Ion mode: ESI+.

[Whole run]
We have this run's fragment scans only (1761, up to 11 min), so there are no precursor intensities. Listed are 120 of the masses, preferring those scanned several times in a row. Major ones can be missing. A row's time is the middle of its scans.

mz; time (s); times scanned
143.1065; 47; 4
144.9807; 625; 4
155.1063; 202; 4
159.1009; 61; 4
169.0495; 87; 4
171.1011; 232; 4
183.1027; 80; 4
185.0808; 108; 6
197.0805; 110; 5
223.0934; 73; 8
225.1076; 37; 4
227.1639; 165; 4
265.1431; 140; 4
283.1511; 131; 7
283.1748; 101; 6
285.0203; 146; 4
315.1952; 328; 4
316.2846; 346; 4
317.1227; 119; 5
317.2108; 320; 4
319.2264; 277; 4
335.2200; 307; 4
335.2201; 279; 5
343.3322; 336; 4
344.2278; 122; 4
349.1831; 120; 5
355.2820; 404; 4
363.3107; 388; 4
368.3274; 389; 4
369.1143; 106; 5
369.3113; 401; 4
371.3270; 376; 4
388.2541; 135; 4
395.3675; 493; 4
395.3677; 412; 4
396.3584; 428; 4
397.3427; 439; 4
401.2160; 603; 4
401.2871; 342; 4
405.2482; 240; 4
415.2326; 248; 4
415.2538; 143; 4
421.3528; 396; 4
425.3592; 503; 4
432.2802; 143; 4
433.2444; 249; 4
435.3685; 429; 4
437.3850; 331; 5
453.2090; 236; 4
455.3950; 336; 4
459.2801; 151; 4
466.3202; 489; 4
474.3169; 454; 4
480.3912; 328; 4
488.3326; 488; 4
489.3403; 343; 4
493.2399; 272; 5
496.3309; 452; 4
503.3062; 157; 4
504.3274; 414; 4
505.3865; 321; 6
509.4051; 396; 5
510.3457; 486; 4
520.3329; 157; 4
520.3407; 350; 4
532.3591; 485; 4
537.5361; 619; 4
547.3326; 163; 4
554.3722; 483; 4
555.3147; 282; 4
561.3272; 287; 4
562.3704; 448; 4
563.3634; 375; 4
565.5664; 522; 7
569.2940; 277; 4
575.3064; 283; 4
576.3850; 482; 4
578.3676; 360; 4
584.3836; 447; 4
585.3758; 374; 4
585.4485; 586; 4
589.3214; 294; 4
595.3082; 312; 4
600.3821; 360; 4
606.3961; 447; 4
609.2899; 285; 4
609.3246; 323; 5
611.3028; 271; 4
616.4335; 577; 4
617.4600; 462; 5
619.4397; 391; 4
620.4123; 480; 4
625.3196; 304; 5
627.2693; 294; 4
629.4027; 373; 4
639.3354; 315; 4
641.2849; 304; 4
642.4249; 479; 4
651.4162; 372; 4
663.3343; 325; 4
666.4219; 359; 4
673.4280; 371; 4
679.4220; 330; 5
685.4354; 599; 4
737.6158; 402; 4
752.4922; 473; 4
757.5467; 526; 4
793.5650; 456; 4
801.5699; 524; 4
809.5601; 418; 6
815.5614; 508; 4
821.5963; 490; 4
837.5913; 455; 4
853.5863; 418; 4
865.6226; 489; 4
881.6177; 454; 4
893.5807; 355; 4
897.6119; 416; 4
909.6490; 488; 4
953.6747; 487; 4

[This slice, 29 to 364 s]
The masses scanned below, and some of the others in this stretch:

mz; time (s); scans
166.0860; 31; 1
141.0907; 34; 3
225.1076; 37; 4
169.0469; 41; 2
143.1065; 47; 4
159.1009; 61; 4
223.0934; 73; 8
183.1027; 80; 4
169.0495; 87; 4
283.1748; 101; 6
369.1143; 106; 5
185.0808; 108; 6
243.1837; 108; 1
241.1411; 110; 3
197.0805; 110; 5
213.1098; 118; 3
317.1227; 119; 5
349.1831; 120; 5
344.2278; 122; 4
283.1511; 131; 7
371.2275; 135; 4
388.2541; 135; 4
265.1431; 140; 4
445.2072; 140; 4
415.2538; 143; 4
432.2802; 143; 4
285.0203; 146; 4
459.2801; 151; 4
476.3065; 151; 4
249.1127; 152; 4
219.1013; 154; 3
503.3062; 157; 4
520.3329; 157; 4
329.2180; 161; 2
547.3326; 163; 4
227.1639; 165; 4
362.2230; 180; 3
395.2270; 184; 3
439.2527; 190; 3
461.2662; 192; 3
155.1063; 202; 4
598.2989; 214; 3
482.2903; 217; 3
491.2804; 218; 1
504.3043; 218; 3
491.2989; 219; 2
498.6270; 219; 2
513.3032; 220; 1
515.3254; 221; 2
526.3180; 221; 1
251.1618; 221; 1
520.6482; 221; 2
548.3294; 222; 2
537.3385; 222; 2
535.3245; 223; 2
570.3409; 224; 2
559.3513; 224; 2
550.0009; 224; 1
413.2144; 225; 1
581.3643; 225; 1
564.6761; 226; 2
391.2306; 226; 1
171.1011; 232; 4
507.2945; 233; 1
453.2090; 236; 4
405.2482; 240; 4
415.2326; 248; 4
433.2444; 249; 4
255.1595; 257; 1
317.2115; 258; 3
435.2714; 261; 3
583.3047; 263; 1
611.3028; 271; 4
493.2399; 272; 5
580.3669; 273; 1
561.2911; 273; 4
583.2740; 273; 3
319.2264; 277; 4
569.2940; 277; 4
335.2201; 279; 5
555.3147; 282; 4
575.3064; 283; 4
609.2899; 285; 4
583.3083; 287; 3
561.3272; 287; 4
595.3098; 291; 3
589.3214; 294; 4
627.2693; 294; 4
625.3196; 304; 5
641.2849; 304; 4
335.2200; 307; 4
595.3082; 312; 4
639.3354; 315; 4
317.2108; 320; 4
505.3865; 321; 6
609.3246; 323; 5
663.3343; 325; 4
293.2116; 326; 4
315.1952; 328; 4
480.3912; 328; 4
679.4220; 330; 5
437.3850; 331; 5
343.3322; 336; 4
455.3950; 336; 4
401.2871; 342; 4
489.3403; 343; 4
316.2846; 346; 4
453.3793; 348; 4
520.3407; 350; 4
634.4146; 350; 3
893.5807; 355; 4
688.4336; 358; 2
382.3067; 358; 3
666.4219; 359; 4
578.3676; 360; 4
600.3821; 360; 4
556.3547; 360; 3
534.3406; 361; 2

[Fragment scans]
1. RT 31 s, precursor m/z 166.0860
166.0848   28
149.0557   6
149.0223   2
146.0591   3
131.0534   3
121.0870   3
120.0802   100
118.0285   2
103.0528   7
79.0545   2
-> Putatively Phenylalanine (C9H11NO2, [M+H]+): NC(Cc1ccccc1)C(=O)O.
Peak assignments: m/z 120.0802 C8H10N+; m/z 166.0848 C9H12NO2+ (precursor)

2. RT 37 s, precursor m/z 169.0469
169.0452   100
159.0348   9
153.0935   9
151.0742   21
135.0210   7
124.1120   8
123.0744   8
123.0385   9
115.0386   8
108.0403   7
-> By mass alone: 115.0386 C5H7O3+. No confident formula. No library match.

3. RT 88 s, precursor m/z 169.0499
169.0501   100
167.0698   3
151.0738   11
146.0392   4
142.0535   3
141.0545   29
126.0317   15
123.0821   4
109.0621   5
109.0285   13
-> C8H9O4+; most likely C8H8O4 as [M+H]+. No structure assigned.
Peak assignments: m/z 109.0285 C6H5O2+; m/z 126.0317 C6H6O3+•; m/z 141.0545 C7H9O3+; m/z 169.0501 C8H9O4+ (precursor)
Ranked candidates for C8H8O4 [M+H]+: 2,6-Dimethoxyquinone, COC1=CC(=O)C=C(OC)C1=O, p=0.10; 5-Hydroxyvanillin, COc1cc(C=O)cc(O)c1O, p=0.07; 3-methoxy-5-methylcyclohex-5-ene-1,2,4-trione, COC1C(=O)C(=O)C=C(C)C1=O, p=0.06; none of these, p=0.77

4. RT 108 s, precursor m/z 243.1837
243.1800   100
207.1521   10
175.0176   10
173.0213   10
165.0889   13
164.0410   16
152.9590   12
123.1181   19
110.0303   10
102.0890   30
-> No confident formula. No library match.

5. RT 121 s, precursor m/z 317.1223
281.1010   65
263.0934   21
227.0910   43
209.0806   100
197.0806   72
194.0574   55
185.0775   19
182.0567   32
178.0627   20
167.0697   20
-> C14H21O8+; most likely C14H20O8 as [M+H]+. No structure assigned.
Peak assignments: m/z 167.0697 C9H11O3+; m/z 178.0627 C10H10O3+•; m/z 182.0567 C9H10O4+•; m/z 194.0574 C10H10O4+•; m/z 197.0806 C10H13O4+; m/z 209.0806 C11H13O4+; m/z 227.0910 C11H15O5+; m/z 281.1010 C14H17O6+

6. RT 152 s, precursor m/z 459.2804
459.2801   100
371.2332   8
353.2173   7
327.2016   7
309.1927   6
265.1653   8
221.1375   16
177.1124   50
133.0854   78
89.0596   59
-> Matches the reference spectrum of decaethylene glycol. Formula C20H42O11, ion [M+H]+, structure OCCOCCOCCOCCOCCOCCOCCOCCOCCOCCO. Regioisomers cannot be ruled out by MS2.
Peak assignments: m/z 89.0596 C4H9O2+ from *CCOCCO; m/z 133.0854 C6H13O3+ from *CCOCCOCCO; m/z 221.1375 C10H21O5+ from *CCOCCOCCOCCOCCO; m/z 265.1653 C12H25O6+ from *CCOCCOCCOCCOCCOCCO; m/z 327.2016 C14H31O8+ from *OCCOCCOCCOCCOCCOCCOCCO; m/z 353.2173 C16H33O8+ from *CCOCCOCCOCCOCCOCCOCCOCCO; m/z 459.2801 C20H43O11+ (precursor)

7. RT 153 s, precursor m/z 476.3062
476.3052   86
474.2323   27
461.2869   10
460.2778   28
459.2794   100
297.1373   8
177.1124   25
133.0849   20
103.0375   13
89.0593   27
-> Appears at about the same time as scan 6, and the two masses fit one molecule, C20H42O11, as [M+H]+ there and [M+NH4]+ here. [M+NH4]+ of C20H42O11: decaethylene glycol, OCCOCCOCCOCCOCCOCCOCCOCCOCCOCCO.
Peak assignments: m/z 89.0593 C4H9O2+ from *CCOCCO; m/z 133.0849 C6H13O3+ from *CCOCCOCCO; m/z 459.2794 C20H43O11+; m/z 476.3052 C20H46NO11+ (precursor)
Ranked candidates for C20H42O11 [M+NH4]+: decaethylene glycol, OCCOCCOCCOCCOCCOCCOCCOCCOCCOCCO, p=1.00; none of these, p=0.00

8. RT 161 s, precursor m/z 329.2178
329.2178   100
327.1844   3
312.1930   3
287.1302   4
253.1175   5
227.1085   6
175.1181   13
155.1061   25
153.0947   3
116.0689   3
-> Composition C15H29N4O4+; not identified further. Likely class: Carboxylic acids and derivatives.
Peak assignments: m/z 155.1061 C9H15O2+; m/z 175.1181 C6H15N4O2+; m/z 329.2178 C15H29N4O4+ (precursor)

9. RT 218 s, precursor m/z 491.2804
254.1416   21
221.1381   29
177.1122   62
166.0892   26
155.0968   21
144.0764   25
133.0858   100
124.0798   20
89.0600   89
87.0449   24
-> By mass alone: 144.0764 C5H10N3O2+, 133.0858 C6H13O3+, 89.0600 C4H9O2+. No confident formula. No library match.

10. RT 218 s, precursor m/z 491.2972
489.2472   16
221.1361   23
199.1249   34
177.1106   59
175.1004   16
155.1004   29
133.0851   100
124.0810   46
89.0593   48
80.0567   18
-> By mass alone: 89.0593 C4H9O2+. No confident formula. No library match.

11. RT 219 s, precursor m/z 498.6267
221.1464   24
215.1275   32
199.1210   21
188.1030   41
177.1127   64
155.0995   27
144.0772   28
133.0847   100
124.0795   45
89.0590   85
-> By mass alone: 89.0590 C4H9O2+. No confident formula. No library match.

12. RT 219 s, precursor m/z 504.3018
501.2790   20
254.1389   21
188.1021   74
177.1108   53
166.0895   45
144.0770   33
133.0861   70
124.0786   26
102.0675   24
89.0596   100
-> Composition C21H46NO12+; not identified further. This scan alone may not settle the call.
Peak assignments: m/z 89.0596 C4H9O2+; m/z 133.0861 C6H13O3+; m/z 254.1389 C13H20NO4+

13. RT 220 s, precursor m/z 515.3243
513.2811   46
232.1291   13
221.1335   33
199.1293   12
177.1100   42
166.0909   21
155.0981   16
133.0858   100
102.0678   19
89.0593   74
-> Ion formula probably C23H48NO11+. The selected precursor is its M+1 isotope peak.

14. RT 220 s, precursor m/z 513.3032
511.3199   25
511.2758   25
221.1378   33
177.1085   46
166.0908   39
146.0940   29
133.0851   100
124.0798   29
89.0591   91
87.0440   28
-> By mass alone: 89.0591 C4H9O2+, 87.0440 C4H7O2+. No confident formula. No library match.

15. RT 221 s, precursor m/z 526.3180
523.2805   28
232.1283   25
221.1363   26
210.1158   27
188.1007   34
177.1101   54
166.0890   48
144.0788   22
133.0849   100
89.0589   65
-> By mass alone: 89.0589 C4H9O2+. No confident formula. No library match.

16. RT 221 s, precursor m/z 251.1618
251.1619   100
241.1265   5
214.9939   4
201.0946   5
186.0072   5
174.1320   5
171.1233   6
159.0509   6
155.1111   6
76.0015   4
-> Ion formula probably C13H24NaO3+. This scan alone may not settle the call.

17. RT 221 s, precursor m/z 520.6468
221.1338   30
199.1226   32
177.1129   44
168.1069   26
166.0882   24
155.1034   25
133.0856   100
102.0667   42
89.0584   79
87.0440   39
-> By mass alone: 133.0856 C6H13O3+, 87.0440 C4H7O2+. No confident formula. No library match.

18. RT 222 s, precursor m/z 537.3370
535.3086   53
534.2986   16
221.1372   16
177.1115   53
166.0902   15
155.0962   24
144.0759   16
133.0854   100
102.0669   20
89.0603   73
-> Ion formula probably C27H54O6PS+. This scan alone may not settle the call.

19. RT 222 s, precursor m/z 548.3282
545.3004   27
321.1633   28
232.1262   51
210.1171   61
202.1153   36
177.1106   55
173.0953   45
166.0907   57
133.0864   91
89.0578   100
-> By mass alone: 133.0864 C6H13O3+. No confident formula. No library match.

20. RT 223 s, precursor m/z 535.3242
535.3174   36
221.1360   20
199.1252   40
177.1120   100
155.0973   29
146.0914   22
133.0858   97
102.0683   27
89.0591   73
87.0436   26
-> Ion formula probably C30H47O8+. This scan alone may not settle the call.
Peak assignments: m/z 87.0436 C4H7O2+

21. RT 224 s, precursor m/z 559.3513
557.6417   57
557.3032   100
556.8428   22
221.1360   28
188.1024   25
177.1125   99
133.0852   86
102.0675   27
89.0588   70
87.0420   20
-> Ion formula probably C25H52NO12+. The selected precursor is its M+1 isotope peak.

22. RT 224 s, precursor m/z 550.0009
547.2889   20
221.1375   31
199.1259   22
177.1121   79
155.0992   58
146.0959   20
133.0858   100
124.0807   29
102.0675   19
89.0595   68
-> By mass alone: 146.0959 C10H12N+, 133.0858 C6H13O3+, 89.0595 C4H9O2+. No confident formula. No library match.

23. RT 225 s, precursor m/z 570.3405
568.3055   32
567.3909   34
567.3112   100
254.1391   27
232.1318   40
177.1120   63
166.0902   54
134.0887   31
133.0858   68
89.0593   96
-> By mass alone: 133.0858 C6H13O3+, 89.0593 C4H9O2+. No confident formula. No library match.

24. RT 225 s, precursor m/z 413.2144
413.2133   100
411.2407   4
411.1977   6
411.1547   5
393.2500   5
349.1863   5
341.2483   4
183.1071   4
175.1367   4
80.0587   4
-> Ion formula probably C19H34NaO8+. Another ion of the same compound would help confirm this.

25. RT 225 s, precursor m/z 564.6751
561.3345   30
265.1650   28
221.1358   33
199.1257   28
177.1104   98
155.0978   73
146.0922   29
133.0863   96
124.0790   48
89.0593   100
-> By mass alone: 146.0922 C5H12N3O2+, 133.0863 C6H13O3+, 89.0593 C4H9O2+. No confident formula. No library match.

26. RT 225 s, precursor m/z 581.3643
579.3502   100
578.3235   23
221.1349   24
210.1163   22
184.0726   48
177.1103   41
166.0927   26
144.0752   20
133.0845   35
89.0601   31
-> By mass alone: 89.0601 C4H9O2+. No confident formula. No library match.

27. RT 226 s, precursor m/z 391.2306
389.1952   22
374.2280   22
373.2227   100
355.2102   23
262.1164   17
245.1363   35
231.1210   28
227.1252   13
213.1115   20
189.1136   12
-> Ion formula probably C20H33F2O5+. This scan alone may not settle the call.

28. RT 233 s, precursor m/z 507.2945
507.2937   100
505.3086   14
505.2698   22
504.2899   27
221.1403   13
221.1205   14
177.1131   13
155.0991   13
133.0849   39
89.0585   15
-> No confident formula. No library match.

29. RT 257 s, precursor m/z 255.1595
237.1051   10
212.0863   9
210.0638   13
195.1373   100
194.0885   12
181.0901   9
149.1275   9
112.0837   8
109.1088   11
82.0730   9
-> Composition C14H23O4+; not identified further.
Peak assignments: m/z 195.1373 C12H19O2+

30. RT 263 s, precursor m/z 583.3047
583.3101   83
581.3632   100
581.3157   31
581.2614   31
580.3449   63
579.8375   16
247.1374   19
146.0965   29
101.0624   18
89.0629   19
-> By mass alone: 146.0965 C10H12N+. No confident formula. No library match.

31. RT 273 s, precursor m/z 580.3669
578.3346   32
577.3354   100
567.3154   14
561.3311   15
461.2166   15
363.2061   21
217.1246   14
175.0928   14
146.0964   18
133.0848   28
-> By mass alone: 146.0964 C10H12N+. No confident formula. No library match.

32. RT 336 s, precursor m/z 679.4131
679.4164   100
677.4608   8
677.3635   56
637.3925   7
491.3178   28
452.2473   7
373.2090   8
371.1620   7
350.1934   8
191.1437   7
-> No confident formula. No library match.

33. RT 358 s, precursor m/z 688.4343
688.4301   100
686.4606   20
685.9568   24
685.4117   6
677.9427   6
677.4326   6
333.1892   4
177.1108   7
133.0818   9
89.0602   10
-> By mass alone: 89.0602 C4H9O2+. No confident formula. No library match.

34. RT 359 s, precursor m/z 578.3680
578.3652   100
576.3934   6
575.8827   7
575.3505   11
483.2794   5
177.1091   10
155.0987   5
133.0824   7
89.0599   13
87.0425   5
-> By mass alone: 89.0599 C4H9O2+. No confident formula. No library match.

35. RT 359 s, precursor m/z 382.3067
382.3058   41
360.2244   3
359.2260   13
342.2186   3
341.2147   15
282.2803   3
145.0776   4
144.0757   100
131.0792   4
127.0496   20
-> Ion formula probably C21H40N3O3+. This scan alone may not settle the call.
Peak assignments: m/z 127.0496 C5H7N2O2+; m/z 144.0757 C5H10N3O2+; m/z 382.3058 C21H40N3O3+ (precursor)

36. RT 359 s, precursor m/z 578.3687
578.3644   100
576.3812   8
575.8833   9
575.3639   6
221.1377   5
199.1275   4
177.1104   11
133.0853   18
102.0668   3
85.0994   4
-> No confident formula. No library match.

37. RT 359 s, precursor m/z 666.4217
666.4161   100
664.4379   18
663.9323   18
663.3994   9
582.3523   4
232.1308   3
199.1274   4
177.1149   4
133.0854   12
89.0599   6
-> By mass alone: 89.0599 C4H9O2+. No confident formula. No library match.

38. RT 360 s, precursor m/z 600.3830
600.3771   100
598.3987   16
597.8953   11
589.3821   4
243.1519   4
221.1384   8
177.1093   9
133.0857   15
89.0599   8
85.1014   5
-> By mass alone: 133.0857 C6H13O3+, 89.0599 C4H9O2+, 85.1014 C6H13+. No confident formula. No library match.

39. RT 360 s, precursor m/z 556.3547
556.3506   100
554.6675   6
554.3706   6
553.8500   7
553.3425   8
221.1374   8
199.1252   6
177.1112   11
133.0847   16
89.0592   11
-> By mass alone: 89.0592 C4H9O2+. No confident formula. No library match.

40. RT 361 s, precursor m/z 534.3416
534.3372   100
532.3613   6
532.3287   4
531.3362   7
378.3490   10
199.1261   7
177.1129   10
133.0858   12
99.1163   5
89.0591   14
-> By mass alone: 133.0858 C6H13O3+, 99.1163 C7H15+, 89.0591 C4H9O2+. No confident formula. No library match.

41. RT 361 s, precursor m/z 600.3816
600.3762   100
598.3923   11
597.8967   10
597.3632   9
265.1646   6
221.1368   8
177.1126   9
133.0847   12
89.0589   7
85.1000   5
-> By mass alone: 89.0589 C4H9O2+. No confident formula. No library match.

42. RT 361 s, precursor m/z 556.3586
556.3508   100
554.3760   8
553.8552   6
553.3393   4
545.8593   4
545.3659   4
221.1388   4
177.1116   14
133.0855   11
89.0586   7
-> By mass alone: 133.0855 C6H13O3+. No confident formula. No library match.

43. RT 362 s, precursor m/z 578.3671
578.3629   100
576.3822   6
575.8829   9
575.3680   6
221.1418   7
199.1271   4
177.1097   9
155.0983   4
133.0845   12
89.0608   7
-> No confident formula. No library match.

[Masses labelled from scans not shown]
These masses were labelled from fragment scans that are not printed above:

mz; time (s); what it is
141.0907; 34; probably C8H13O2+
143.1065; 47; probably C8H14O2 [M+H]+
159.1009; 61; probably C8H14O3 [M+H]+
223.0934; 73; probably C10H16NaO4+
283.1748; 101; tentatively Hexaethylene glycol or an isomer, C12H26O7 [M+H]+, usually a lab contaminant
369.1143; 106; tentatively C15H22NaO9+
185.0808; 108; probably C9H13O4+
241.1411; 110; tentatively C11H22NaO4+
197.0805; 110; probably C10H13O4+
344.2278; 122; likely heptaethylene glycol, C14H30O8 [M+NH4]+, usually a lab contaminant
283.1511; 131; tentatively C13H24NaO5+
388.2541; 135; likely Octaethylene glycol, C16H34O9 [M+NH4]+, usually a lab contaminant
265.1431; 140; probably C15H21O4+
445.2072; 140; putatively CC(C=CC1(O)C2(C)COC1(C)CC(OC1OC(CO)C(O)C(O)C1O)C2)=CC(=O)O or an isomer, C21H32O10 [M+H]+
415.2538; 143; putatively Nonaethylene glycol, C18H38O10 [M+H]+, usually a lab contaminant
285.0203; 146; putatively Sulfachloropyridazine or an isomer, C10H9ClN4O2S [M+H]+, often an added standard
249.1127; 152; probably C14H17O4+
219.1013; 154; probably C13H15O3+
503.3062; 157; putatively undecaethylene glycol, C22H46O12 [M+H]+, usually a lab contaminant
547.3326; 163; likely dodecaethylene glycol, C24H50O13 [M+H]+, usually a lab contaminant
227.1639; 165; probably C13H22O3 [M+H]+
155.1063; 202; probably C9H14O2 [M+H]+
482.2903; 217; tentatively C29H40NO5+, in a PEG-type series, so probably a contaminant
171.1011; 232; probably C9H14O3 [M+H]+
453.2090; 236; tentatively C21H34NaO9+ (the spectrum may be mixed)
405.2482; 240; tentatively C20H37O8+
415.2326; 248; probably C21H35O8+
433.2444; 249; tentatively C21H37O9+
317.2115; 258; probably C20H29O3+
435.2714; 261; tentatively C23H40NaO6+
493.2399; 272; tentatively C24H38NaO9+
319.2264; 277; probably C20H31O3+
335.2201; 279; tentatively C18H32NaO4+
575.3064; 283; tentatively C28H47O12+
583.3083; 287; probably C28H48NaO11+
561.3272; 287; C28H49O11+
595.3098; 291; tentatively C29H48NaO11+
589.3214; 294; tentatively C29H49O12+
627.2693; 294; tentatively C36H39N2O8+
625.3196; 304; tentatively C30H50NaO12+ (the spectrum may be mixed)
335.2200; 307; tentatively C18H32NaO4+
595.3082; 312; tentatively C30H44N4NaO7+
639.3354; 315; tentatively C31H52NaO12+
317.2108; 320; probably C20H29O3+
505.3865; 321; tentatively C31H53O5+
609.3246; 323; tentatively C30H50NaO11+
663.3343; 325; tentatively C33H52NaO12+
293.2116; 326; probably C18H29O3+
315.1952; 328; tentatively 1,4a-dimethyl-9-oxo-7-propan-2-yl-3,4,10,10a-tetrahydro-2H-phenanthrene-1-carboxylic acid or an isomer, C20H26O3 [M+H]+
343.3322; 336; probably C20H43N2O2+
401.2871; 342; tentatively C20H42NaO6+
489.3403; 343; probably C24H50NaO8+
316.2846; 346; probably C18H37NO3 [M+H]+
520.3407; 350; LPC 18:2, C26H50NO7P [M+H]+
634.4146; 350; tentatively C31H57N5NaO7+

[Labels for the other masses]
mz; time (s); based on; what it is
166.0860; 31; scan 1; putatively Phenylalanine, C9H11NO2 [M+H]+
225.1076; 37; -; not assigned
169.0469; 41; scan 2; not assigned
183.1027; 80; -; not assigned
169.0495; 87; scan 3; probably C8H8O4 [M+H]+
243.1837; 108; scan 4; not assigned
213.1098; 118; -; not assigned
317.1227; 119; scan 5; probably C14H20O8 [M+H]+
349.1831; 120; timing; probably [M+Na]+ of the molecule that gives 344.2278 (likely heptaethylene glycol), usually a lab contaminant
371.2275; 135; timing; probably [M+H]+ of the molecule that gives 388.2541 (likely Octaethylene glycol), usually a lab contaminant
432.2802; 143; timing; probably [M+NH4]+ of the molecule that gives 415.2538 (putatively Nonaethylene glycol), usually a lab contaminant
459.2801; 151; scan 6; putatively decaethylene glycol, C20H42O11 [M+H]+, usually a lab contaminant
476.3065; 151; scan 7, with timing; probably [M+NH4]+ of the molecule that gives 459.2801 (putatively decaethylene glycol), usually a lab contaminant
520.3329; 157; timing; probably [M+NH4]+ of the molecule that gives 503.3062 (putatively undecaethylene glycol), usually a lab contaminant
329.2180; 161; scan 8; C15H29N4O4+
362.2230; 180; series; probably a PEG-type polymer or detergent, one of a series 44.026 Da apart in neutral mass
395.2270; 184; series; probably a PEG-type polymer or detergent, one of a series 44.026 Da apart in neutral mass
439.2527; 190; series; probably a PEG-type polymer or detergent, one of a series 44.026 Da apart in neutral mass
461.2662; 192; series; probably a PEG-type polymer or detergent, one of a series 44.026 Da apart in neutral mass
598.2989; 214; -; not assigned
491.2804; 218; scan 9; not assigned
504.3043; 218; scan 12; probably C21H46NO12+, in a PEG-type series, so probably a contaminant
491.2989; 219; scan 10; not assigned
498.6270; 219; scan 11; not assigned
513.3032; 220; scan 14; not assigned
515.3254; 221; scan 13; perhaps an isotope peak of C23H48NO11+, in a PEG-type series, so probably a contaminant
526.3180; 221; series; probably a PEG-type polymer or detergent, one of a series 44.026 Da apart in neutral mass
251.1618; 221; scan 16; tentatively C13H24NaO3+
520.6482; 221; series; probably a PEG-type polymer or detergent, one of a series 44.026 Da apart in neutral mass
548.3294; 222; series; probably a PEG-type polymer or detergent, one of a series 44.026 Da apart in neutral mass
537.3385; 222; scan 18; tentatively C27H54O6PS+, in a PEG-type series, so probably a contaminant
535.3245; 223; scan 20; tentatively C30H47O8+, in a PEG-type series, so probably a contaminant
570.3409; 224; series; probably a PEG-type polymer or detergent, one of a series 44.026 Da apart in neutral mass
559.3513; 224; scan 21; perhaps an isotope peak of C25H52NO12+, in a PEG-type series, so probably a contaminant
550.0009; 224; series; probably a PEG-type polymer or detergent, one of a series 44.026 Da apart in neutral mass
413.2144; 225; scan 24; tentatively C19H34NaO8+
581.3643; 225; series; probably a PEG-type polymer or detergent, one of a series 44.026 Da apart in neutral mass
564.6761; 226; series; probably a PEG-type polymer or detergent, one of a series 44.026 Da apart in neutral mass
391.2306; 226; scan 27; tentatively C20H33F2O5+
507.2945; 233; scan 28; not assigned
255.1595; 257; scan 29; C14H23O4+
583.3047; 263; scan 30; not assigned
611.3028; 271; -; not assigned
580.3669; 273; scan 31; not assigned
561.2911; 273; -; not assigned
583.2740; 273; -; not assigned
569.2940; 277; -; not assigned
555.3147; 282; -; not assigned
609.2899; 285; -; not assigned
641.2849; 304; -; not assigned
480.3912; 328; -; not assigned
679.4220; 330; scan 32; not assigned
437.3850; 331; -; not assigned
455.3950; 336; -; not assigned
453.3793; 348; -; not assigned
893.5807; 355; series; probably a PEG-type polymer or detergent, one of a series 44.026 Da apart in neutral mass
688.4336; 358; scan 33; not assigned
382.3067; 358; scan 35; tentatively C21H40N3O3+
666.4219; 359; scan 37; not assigned
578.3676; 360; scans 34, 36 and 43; not assigned
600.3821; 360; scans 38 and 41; not assigned
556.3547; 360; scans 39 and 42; not assigned
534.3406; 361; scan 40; not assigned

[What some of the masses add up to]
- At 122 s, 2 masses probably come from one molecule, likely heptaethylene glycol (C14H30O8), usually a lab contaminant: 344.2278 [M+NH4]+ and 349.1831 [M+Na]+.
- At 135 s, 2 masses probably come from one molecule, likely Octaethylene glycol (C16H34O9), usually a lab contaminant: 388.2541 [M+NH4]+ and 371.2275 [M+H]+.
- At 143 s, 2 masses probably come from one molecule, putatively Nonaethylene glycol (C18H38O10), usually a lab contaminant: 415.2538 [M+H]+ and 432.2802 [M+NH4]+.
- At 151 s, 2 masses probably come from one molecule, putatively decaethylene glycol (C20H42O11), usually a lab contaminant: 459.2801 [M+H]+ and 476.3065 [M+NH4]+.
- At 157 s, 2 masses probably come from one molecule, putatively undecaethylene glycol (C22H46O12), usually a lab contaminant: 503.3062 [M+H]+ and 520.3329 [M+NH4]+.